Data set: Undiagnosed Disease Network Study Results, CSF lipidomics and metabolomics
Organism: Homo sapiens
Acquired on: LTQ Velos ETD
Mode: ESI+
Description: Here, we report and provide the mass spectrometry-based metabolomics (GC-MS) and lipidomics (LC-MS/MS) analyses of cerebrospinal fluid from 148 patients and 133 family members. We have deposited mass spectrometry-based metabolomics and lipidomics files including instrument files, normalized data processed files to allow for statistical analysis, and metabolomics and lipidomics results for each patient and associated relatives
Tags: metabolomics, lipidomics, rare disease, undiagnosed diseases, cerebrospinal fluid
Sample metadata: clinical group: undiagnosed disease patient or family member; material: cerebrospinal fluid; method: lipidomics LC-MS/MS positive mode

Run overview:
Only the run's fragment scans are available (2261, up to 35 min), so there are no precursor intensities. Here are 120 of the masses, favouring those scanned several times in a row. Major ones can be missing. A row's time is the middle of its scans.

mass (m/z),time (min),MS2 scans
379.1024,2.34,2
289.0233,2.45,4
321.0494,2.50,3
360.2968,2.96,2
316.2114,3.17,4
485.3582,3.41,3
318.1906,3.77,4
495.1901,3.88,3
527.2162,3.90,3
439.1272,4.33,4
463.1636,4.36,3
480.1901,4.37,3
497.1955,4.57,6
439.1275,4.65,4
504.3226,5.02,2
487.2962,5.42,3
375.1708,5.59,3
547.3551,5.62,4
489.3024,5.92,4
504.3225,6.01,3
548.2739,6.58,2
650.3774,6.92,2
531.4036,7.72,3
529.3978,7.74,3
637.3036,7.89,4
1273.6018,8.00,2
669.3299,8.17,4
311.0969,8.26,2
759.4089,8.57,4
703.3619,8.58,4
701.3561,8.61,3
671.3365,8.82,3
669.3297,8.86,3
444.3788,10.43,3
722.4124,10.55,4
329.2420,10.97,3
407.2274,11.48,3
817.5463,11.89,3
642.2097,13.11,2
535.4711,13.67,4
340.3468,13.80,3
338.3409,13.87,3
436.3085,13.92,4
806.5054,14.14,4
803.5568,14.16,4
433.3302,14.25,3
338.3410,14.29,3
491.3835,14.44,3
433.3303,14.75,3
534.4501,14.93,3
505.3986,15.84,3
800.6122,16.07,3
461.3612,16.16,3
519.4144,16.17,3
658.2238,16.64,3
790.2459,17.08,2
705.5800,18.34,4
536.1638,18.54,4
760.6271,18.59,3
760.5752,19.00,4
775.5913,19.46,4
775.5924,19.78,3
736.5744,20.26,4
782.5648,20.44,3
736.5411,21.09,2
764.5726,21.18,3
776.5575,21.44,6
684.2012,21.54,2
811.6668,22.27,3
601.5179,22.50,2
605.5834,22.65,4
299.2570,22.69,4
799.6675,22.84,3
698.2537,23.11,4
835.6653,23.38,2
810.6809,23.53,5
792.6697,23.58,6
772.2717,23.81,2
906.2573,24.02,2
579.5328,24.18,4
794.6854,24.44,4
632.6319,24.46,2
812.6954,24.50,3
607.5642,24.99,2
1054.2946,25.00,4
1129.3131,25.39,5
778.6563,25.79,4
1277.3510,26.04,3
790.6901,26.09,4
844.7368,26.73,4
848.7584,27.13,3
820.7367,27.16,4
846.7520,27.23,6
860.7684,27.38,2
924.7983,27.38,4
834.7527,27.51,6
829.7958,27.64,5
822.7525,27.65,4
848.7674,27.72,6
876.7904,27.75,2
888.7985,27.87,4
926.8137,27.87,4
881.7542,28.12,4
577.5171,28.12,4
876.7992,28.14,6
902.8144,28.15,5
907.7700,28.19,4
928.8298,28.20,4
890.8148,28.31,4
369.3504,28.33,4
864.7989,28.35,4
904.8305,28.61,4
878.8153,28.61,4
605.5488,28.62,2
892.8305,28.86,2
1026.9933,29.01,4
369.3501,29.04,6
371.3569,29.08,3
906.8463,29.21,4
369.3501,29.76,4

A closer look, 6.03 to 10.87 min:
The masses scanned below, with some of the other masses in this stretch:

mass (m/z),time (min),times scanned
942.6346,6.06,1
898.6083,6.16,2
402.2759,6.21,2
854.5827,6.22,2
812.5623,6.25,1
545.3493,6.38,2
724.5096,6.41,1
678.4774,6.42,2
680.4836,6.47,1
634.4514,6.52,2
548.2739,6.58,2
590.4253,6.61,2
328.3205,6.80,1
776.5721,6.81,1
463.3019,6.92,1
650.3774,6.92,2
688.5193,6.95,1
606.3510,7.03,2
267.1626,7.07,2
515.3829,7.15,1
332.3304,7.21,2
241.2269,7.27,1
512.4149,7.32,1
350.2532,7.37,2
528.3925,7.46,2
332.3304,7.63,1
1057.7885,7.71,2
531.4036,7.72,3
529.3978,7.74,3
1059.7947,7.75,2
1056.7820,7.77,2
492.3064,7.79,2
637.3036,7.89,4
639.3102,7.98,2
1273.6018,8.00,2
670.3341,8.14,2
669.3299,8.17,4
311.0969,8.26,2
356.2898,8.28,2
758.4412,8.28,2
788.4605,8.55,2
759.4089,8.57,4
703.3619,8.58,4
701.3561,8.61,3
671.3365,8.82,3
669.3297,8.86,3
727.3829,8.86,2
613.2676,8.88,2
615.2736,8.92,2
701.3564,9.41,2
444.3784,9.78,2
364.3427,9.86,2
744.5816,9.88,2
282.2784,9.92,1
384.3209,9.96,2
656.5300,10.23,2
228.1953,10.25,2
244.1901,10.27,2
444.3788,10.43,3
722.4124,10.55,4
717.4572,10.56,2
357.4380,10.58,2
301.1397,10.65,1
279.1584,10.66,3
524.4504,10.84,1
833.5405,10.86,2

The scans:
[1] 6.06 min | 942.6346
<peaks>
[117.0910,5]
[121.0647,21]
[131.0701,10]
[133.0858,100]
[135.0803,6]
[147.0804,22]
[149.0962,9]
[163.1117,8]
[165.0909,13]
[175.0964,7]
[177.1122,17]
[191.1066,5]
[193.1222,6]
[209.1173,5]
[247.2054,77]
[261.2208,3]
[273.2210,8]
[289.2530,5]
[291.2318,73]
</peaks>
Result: Tentatively CCCCCCCCCc1ccc(OCCOCCOCCOCCOCCOCCOCCOCCOCCOCCOCCOCCOCCOCCOCCOCCO)cc1 or a related isomer (C47H88O17, [M+NH4]+).
Ranked candidates for C47H88O17 [M+NH4]+: CCCCCCCCCc1ccc(OCCOCCOCCOCCOCCOCCOCCOCCOCCOCCOCCOCCOCCOCCOCCOCCO)cc1 0.19; CCCCCC(C)(CC)c1ccc(OCCOCCOCCOCCOCCOCCOCCOCCOCCOCCOCCOCCOCCOCCOCCOCCO)cc1 0.05; CCCCCCC(C)(C)c1ccc(OCCOCCOCCOCCOCCOCCOCCOCCOCCOCCOCCOCCOCCOCCOCCOCCO)cc1 0.04; CCCC(C)(CC(C)C)c1ccc(OCCOCCOCCOCCOCCOCCOCCOCCOCCOCCOCCOCCOCCOCCOCCOCCO)cc1 0.03; not listed 0.69
Assigned peaks: m/z 291.2318 C19H31O2+; m/z 289.2530 C20H33O+; m/z 273.2210 C19H29O+; m/z 247.2054 C17H27O+; m/z 209.1173 C12H17O3+; m/z 193.1222 C12H17O2+; m/z 191.1066 C12H15O2+; m/z 177.1122 C8H17O4+; m/z 175.0964 C8H15O4+; m/z 165.0909 C10H13O2+; m/z 163.1117 C11H15O+; m/z 149.0962 C10H13O+; m/z 147.0804 C10H11O+; m/z 135.0803 C9H11O+; m/z 133.0858 C6H13O3+; m/z 131.0701 C6H11O3+; m/z 121.0647 C8H9O+; m/z 117.0910 C6H13O2+

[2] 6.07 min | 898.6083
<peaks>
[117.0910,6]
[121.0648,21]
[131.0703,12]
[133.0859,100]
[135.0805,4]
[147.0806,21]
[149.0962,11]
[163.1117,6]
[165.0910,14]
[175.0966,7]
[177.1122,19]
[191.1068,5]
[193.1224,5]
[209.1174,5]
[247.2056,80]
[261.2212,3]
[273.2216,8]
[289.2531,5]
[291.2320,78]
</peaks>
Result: Tentatively CCCCCCCCCc1ccc(OCCOCCOCCOCCOCCOCCOCCOCCOCCOCCOCCOCCOCCOCCOCCO)cc1 or a related isomer (C45H84O16, [M+NH4]+).
Ranked candidates for C45H84O16 [M+NH4]+: CCCCCCCCCc1ccc(OCCOCCOCCOCCOCCOCCOCCOCCOCCOCCOCCOCCOCCOCCOCCO)cc1 0.25; CCCCCC(C)(CC)c1ccc(OCCOCCOCCOCCOCCOCCOCCOCCOCCOCCOCCOCCOCCOCCOCCO)cc1 0.04; not listed 0.71
Assigned peaks: m/z 291.2320 C19H31O2+; m/z 289.2531 C20H33O+; m/z 273.2216 C19H29O+; m/z 247.2056 C17H27O+; m/z 209.1174 C12H17O3+; m/z 193.1224 C12H17O2+; m/z 191.1068 C12H15O2+; m/z 177.1122 C8H17O4+; m/z 175.0966 C8H15O4+; m/z 165.0910 C10H13O2+; m/z 163.1117 C11H15O+; m/z 149.0962 C10H13O+; m/z 147.0806 C10H11O+; m/z 135.0805 C9H11O+; m/z 133.0859 C6H13O3+; m/z 131.0703 C6H11O3+; m/z 121.0648 C8H9O+; m/z 117.0910 C6H13O2+

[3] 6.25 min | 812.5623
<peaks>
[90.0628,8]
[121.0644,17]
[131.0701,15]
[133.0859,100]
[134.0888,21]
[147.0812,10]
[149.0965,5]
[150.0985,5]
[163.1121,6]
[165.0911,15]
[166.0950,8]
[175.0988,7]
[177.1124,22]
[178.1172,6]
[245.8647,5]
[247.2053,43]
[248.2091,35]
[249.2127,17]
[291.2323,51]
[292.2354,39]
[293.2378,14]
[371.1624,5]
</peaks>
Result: Tentatively CCCCCCCCCc1ccc(OCCOCCOCCOCCOCCOCCOCCOCCOCCOCCOCCOCCOCCO)cc1 or a related isomer (C41H76O14, [M+NH4]+). The selected precursor is its M+2 isotope peak.

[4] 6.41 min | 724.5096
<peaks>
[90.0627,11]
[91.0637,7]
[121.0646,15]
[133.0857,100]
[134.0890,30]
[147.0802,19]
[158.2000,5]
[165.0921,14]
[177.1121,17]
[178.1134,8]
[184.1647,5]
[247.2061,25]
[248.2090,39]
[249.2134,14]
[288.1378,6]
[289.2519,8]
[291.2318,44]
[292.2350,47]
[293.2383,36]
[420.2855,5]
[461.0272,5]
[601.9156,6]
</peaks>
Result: Tentatively CCCCCCCCCc1ccc(OCCOCCOCCOCCOCCOCCOCCOCCOCCOCCOCCO)cc1 or a related isomer (C37H68O12, [M+NH4]+). The selected precursor is its M+2 isotope peak.

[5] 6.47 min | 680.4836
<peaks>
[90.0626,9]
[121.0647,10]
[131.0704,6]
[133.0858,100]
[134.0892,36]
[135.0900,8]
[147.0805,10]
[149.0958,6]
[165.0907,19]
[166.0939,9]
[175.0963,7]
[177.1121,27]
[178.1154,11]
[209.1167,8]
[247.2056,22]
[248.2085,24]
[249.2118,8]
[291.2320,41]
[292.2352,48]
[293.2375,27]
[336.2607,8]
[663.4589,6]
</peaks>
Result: Tentatively CCCCCCCCCc1ccc(OCCOCCOCCOCCOCCOCCOCCOCCOCCOCCO)cc1 or a related isomer (C35H64O11, [M+NH4]+). The selected precursor is its M+2 isotope peak.

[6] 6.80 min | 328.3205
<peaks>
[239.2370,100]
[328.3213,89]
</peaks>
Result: Composition C20H42NO2+; not identified further.
Assigned peaks: m/z 328.3213 C20H42NO2+ precursor; m/z 239.2370 C16H31O+

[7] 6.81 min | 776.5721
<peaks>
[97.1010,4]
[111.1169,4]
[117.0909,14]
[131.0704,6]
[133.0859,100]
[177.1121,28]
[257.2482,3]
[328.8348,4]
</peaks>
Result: Tentatively CCCCCCCCCCCCOCCOCCOCCOCCOCCOCCOCCOCCOCCOCCOCCOCCOCCO or a related isomer (C38H78O14, [M+NH4]+).
Assigned peaks: m/z 177.1121 C8H17O4+; m/z 133.0859 C6H13O3+; m/z 131.0704 C6H11O3+; m/z 117.0909 C6H13O2+; m/z 97.1010 C7H13+

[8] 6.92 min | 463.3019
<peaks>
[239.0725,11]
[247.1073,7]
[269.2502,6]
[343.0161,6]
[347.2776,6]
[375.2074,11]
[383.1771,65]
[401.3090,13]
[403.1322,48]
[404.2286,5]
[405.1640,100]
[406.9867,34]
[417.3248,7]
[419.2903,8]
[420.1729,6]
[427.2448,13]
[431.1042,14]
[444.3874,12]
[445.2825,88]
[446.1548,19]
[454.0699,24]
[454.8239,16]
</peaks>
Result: Composition C25H44NaO6+; not identified further. Another ion of the same compound would help confirm this.

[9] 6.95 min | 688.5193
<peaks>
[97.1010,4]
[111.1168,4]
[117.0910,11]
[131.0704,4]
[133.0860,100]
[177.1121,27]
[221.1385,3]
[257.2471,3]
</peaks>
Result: Tentatively CCCCCCCCCCCCOCCOCCOCCOCCOCCOCCOCCOCCOCCOCCOCCO or a related isomer (C34H70O12, [M+NH4]+).
Assigned peaks: m/z 177.1121 C8H17O4+; m/z 133.0860 C6H13O3+; m/z 117.0910 C6H13O2+; m/z 111.1168 C8H15+

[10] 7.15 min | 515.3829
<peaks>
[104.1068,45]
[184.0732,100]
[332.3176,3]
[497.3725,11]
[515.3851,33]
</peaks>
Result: Formula C31H50N2O4 ([M+H]+), rings plus double bonds: 8. No structure assigned.
Assigned peaks: m/z 515.3851 C31H51N2O4+ precursor; m/z 497.3725 C31H49N2O3+; m/z 104.1068 C5H14NO+

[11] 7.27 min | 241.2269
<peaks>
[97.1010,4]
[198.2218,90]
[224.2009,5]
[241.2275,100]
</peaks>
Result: C14H29N2O+; most likely C14H28N2O as [M+H]+. No structure assigned.
Ranked candidates for C14H28N2O [M+H]+: 1,3-diazacyclohexadecan-2-one, O=C1NCCCCCCCCCCCCCN1 0.19; not listed 0.81
Assigned peaks: m/z 241.2275 C14H29N2O+ precursor; m/z 224.2009 C14H26NO+; m/z 198.2218 C13H28N+; m/z 97.1010 C7H13+

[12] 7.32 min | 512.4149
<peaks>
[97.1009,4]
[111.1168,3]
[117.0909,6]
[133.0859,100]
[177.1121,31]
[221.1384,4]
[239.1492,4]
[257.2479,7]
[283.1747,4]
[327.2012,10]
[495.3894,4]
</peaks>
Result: C26H58NO8+; most likely C26H54O8 as [M+NH4]+. No structure assigned. Likely class: Organooxygen compounds.
Ranked candidates for C26H54O8 [M+NH4]+: Dodecylheptaglycol, CCCCCCCCCCCCOCCOCCOCCOCCOCCOCCOCCO 0.38; CCCCCCCCCCC(C)OCCOCCOCCOCCOCCOCCOCCO (in silico) 0.04; CCCCCCCC(CCCC)OCCOCCOCCOCCOCCOCCOCCO 0.04; not listed 0.54
Assigned peaks: m/z 327.2012 C14H31O8+; m/z 257.2479 C16H33O2+; m/z 177.1121 C8H17O4+; m/z 133.0859 C6H13O3+; m/z 117.0909 C6H13O2+; m/z 97.1009 C7H13+

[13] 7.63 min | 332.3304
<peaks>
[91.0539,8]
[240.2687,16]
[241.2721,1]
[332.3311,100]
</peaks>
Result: [M]+ of C23H42N: Benzyl-dimethyl-tetradecylammonium, CCCCCCCCCCCCCC[N+](C)(C)Cc1ccccc1, or an isomer much like it.
Assigned peaks: m/z 332.3311 C23H42N+ precursor; m/z 240.2687 C16H34N+; m/z 91.0539 C7H7+

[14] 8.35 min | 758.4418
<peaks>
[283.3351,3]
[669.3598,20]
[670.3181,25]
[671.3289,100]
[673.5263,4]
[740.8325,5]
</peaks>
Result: Formula candidates: C35H69NO14P+ 0.11.

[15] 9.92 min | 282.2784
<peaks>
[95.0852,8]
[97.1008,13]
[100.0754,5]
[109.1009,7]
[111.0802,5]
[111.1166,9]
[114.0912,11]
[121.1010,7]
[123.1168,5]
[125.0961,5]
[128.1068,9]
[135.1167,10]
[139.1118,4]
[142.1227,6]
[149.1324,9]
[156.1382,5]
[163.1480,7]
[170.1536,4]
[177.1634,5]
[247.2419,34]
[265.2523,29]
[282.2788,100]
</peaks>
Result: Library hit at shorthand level: FA 18:1 amide | C18H35NO | [M+H]+.
Assigned peaks: m/z 282.2788 C18H36NO+ precursor; m/z 265.2523 C18H33O+; m/z 247.2419 C18H31+; m/z 170.1536 C10H20NO+; m/z 156.1382 C9H18NO+; m/z 149.1324 C11H17+; m/z 142.1227 C8H16NO+; m/z 139.1118 C9H15O+; m/z 135.1167 C10H15+; m/z 128.1068 C7H14NO+; m/z 125.0961 C8H13O+; m/z 123.1168 C9H15+; m/z 121.1010 C9H13+; m/z 114.0912 C6H12NO+; m/z 111.1166 C8H15+; m/z 111.0802 C7H11O+; m/z 109.1009 C8H13+; m/z 100.0754 C5H10NO+; m/z 97.1008 C7H13+; m/z 95.0852 C7H11+

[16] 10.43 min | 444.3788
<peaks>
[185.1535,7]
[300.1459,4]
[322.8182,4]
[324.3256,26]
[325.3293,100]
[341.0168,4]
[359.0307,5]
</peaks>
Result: Likely siloxane background ion. This scan alone may not settle the call.

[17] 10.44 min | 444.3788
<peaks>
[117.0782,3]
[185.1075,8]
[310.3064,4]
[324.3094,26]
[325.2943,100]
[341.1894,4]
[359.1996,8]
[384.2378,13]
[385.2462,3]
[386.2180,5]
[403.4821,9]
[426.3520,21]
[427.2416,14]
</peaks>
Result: Likely siloxane background ion. This scan alone may not settle the call.

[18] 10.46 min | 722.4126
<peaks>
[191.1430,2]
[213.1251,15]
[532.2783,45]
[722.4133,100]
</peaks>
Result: [M+Na]+ of C42H57N3O6; best candidate, uncertain: Antioxidant TH-1790, Cc1cc(C(C)(C)C)c(O)c(C)c1Cn1c(=O)n(Cc2c(C)cc(C(C)(C)C)c(O)c2C)c(=O)n(Cc2c(C)cc(C(C)(C)C)c(O)c2C)c1=O.
Ranked candidates for C42H57N3O6 [M+Na]+: Antioxidant TH-1790, Cc1cc(C(C)(C)C)c(O)c(C)c1Cn1c(=O)n(Cc2c(C)cc(C(C)(C)C)c(O)c2C)c(=O)n(Cc2c(C)cc(C(C)(C)C)c(O)c2C)c1=O 0.57; CCc1cc(Cn2c(=O)n(Cc3cc(CC)c(O)c(C(C)(C)C)c3)c(=O)n(Cc3cc(CC)c(O)c(C(C)(C)C)c3)c2=O)cc(C(C)(C)C)c1O 0.04; CC(C)c1cc(Cn2c(=O)n(Cc3cc(C(C)C)c(O)c(C(C)C)c3)c(=O)n(Cc3cc(C(C)C)c(O)c(C(C)C)c3)c2=O)cc(C(C)C)c1O 0.04; not listed 0.35
Assigned peaks: m/z 722.4133 C42H57N3NaO6+ precursor; m/z 213.1251 C13H18NaO+; m/z 191.1430 C13H19O+

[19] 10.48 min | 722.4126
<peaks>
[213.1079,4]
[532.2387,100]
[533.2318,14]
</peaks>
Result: Tentative composition C42H57N3NaO6+. This scan alone may not settle the call.

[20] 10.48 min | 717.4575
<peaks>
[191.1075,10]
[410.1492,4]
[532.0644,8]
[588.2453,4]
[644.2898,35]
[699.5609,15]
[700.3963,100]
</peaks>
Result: Appears at about the same time as scan 18, and together they fit one molecule, C42H57N3O6, as [M+Na]+ there and [M+NH4]+ here. The ion is then C42H61N4O6+.

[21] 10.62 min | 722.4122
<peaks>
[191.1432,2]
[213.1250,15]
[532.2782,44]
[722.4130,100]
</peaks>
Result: [M+Na]+ of C42H57N3O6; best candidate, uncertain: Antioxidant TH-1790, Cc1cc(C(C)(C)C)c(O)c(C)c1Cn1c(=O)n(Cc2c(C)cc(C(C)(C)C)c(O)c2C)c(=O)n(Cc2c(C)cc(C(C)(C)C)c(O)c2C)c1=O. Likely class: Benzene and substituted derivatives.
Ranked candidates for C42H57N3O6 [M+Na]+: Antioxidant TH-1790, Cc1cc(C(C)(C)C)c(O)c(C)c1Cn1c(=O)n(Cc2c(C)cc(C(C)(C)C)c(O)c2C)c(=O)n(Cc2c(C)cc(C(C)(C)C)c(O)c2C)c1=O 0.57; CCc1cc(Cn2c(=O)n(Cc3cc(CC)c(O)c(C(C)(C)C)c3)c(=O)n(Cc3cc(CC)c(O)c(C(C)(C)C)c3)c2=O)cc(C(C)(C)C)c1O 0.04; CC(C)c1cc(Cn2c(=O)n(Cc3cc(C(C)C)c(O)c(C(C)C)c3)c(=O)n(Cc3cc(C(C)C)c(O)c(C(C)C)c3)c2=O)cc(C(C)C)c1O 0.04; not listed 0.35
Assigned peaks: m/z 722.4130 C42H57N3NaO6+ precursor; m/z 213.1250 C13H18NaO+

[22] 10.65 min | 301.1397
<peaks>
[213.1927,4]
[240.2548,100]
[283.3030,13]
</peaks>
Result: Composition C16H22NaO4+; not identified further. Another ion of the same compound would help confirm this.

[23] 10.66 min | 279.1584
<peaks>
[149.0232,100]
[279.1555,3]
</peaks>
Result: C16H23O4+; most likely C16H22O4 as [M+H]+. No structure assigned. Likely class: Benzene and substituted derivatives.
Ranked candidates for C16H22O4 [M+H]+: Dibutyl phthalate, CCCCOC(=O)c1ccccc1C(=O)OCCCC 0.32; Diisobutyl phthalate, CC(C)COC(=O)c1ccccc1C(=O)OCC(C)C 0.06; Octyl hydrogen phthalate, CCCCCCCCOC(=O)c1ccccc1C(=O)O 0.05; not listed 0.57
Assigned peaks: m/z 279.1555 C16H23O4+ precursor; m/z 149.0232 C8H5O3+

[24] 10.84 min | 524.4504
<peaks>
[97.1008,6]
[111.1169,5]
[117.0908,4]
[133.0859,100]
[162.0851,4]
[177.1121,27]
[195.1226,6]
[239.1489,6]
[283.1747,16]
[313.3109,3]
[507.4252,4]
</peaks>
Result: C28H62NO7+; most likely C28H58O7 as [M+NH4]+. No structure assigned.
Ranked candidates for C28H58O7 [M+NH4]+: CCCCCCCCCCCCCCCCOCCOCCOCCOCCOCCOCCO 0.47; not listed 0.53
Assigned peaks: m/z 283.1747 C12H27O7+; m/z 239.1489 C10H23O6+; m/z 195.1226 C8H19O5+; m/z 117.0908 C6H13O2+; m/z 111.1169 C8H15+; m/z 97.1008 C7H13+

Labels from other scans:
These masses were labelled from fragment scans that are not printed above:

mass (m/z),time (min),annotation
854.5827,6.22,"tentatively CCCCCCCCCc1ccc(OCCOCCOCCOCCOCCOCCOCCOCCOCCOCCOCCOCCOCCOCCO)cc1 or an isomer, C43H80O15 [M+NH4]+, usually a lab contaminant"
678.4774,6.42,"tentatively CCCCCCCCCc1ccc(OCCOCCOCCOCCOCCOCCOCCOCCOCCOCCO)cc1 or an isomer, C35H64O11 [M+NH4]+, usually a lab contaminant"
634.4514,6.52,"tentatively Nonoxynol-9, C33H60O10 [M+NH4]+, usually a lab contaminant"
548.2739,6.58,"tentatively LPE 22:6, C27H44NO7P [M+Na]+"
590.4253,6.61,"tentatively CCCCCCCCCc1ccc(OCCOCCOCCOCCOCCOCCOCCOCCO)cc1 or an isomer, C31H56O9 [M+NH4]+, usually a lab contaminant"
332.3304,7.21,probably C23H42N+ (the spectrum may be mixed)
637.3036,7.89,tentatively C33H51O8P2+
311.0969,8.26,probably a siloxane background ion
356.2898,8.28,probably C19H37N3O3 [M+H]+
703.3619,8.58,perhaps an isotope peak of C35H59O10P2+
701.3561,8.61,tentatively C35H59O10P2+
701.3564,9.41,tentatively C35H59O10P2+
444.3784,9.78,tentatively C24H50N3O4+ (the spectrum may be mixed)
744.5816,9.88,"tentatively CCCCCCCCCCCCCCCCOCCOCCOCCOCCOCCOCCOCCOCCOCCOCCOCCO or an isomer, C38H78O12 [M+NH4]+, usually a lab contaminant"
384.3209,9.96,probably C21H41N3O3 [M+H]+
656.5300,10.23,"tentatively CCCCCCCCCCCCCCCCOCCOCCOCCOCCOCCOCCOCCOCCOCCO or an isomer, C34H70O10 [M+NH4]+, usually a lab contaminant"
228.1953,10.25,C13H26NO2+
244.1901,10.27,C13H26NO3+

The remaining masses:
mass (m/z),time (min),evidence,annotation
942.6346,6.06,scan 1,"tentatively CCCCCCCCCc1ccc(OCCOCCOCCOCCOCCOCCOCCOCCOCCOCCOCCOCCOCCOCCOCCOCCO)cc1 or an isomer, C47H88O17 [M+NH4]+, usually a lab contaminant"
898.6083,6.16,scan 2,"tentatively CCCCCCCCCc1ccc(OCCOCCOCCOCCOCCOCCOCCOCCOCCOCCOCCOCCOCCOCCOCCO)cc1 or an isomer, C45H84O16 [M+NH4]+, usually a lab contaminant"
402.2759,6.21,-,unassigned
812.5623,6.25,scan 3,perhaps an isotope peak of C41H80NO14+
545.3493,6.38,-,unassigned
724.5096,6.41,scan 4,perhaps an isotope peak of C37H72NO12+
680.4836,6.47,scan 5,perhaps an isotope peak of C35H68NO11+
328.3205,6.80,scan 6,C20H42NO2+
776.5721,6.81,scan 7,"tentatively CCCCCCCCCCCCOCCOCCOCCOCCOCCOCCOCCOCCOCCOCCOCCOCCOCCO or an isomer, C38H78O14 [M+NH4]+, usually a lab contaminant"
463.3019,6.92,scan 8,probably C25H44NaO6+
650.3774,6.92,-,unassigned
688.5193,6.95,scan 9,"tentatively CCCCCCCCCCCCOCCOCCOCCOCCOCCOCCOCCOCCOCCOCCOCCO or an isomer, C34H70O12 [M+NH4]+, usually a lab contaminant"
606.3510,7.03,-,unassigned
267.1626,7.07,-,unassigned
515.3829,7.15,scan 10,probably C31H50N2O4 [M+H]+
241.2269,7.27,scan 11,probably C14H28N2O [M+H]+
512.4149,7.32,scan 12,probably C26H54O8 [M+NH4]+
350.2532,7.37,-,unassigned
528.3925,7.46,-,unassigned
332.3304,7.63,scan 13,"Benzyl-dimethyl-tetradecylammonium or an isomer, C23H42N [M]+, usually a lab contaminant"
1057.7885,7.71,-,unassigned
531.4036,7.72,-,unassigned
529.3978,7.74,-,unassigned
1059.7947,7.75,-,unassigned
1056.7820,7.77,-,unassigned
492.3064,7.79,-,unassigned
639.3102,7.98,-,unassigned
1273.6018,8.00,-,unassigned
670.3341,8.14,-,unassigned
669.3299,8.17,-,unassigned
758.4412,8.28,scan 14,unassigned
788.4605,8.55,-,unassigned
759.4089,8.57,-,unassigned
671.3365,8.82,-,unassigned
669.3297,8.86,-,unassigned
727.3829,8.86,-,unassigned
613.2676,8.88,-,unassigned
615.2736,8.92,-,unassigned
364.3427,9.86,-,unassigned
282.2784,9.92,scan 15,"putatively FA 18:1 amide, C18H35NO [M+H]+, usually a lab contaminant"
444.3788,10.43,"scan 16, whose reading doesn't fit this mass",unassigned
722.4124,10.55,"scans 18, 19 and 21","tentatively Antioxidant TH-1790, C42H57N3O6 [M+Na]+, usually a lab contaminant"
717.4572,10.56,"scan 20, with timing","probably [M+NH4]+ of the molecule that gives 722.4124 (tentatively Antioxidant TH-1790), usually a lab contaminant"
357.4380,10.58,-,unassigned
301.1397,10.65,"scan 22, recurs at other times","probably C16H22NaO4+ (perhaps background, or a peak's tail)"
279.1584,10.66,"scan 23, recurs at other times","probably C16H22O4 [M+H]+ (perhaps background, or a peak's tail)"
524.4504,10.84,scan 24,probably C28H58O7 [M+NH4]+
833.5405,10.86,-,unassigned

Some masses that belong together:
- At 10.55 min, 2 masses probably come from one molecule, tentatively Antioxidant TH-1790 (C42H57N3O6), usually a lab contaminant: 722.4124 [M+Na]+ and 717.4572 [M+NH4]+.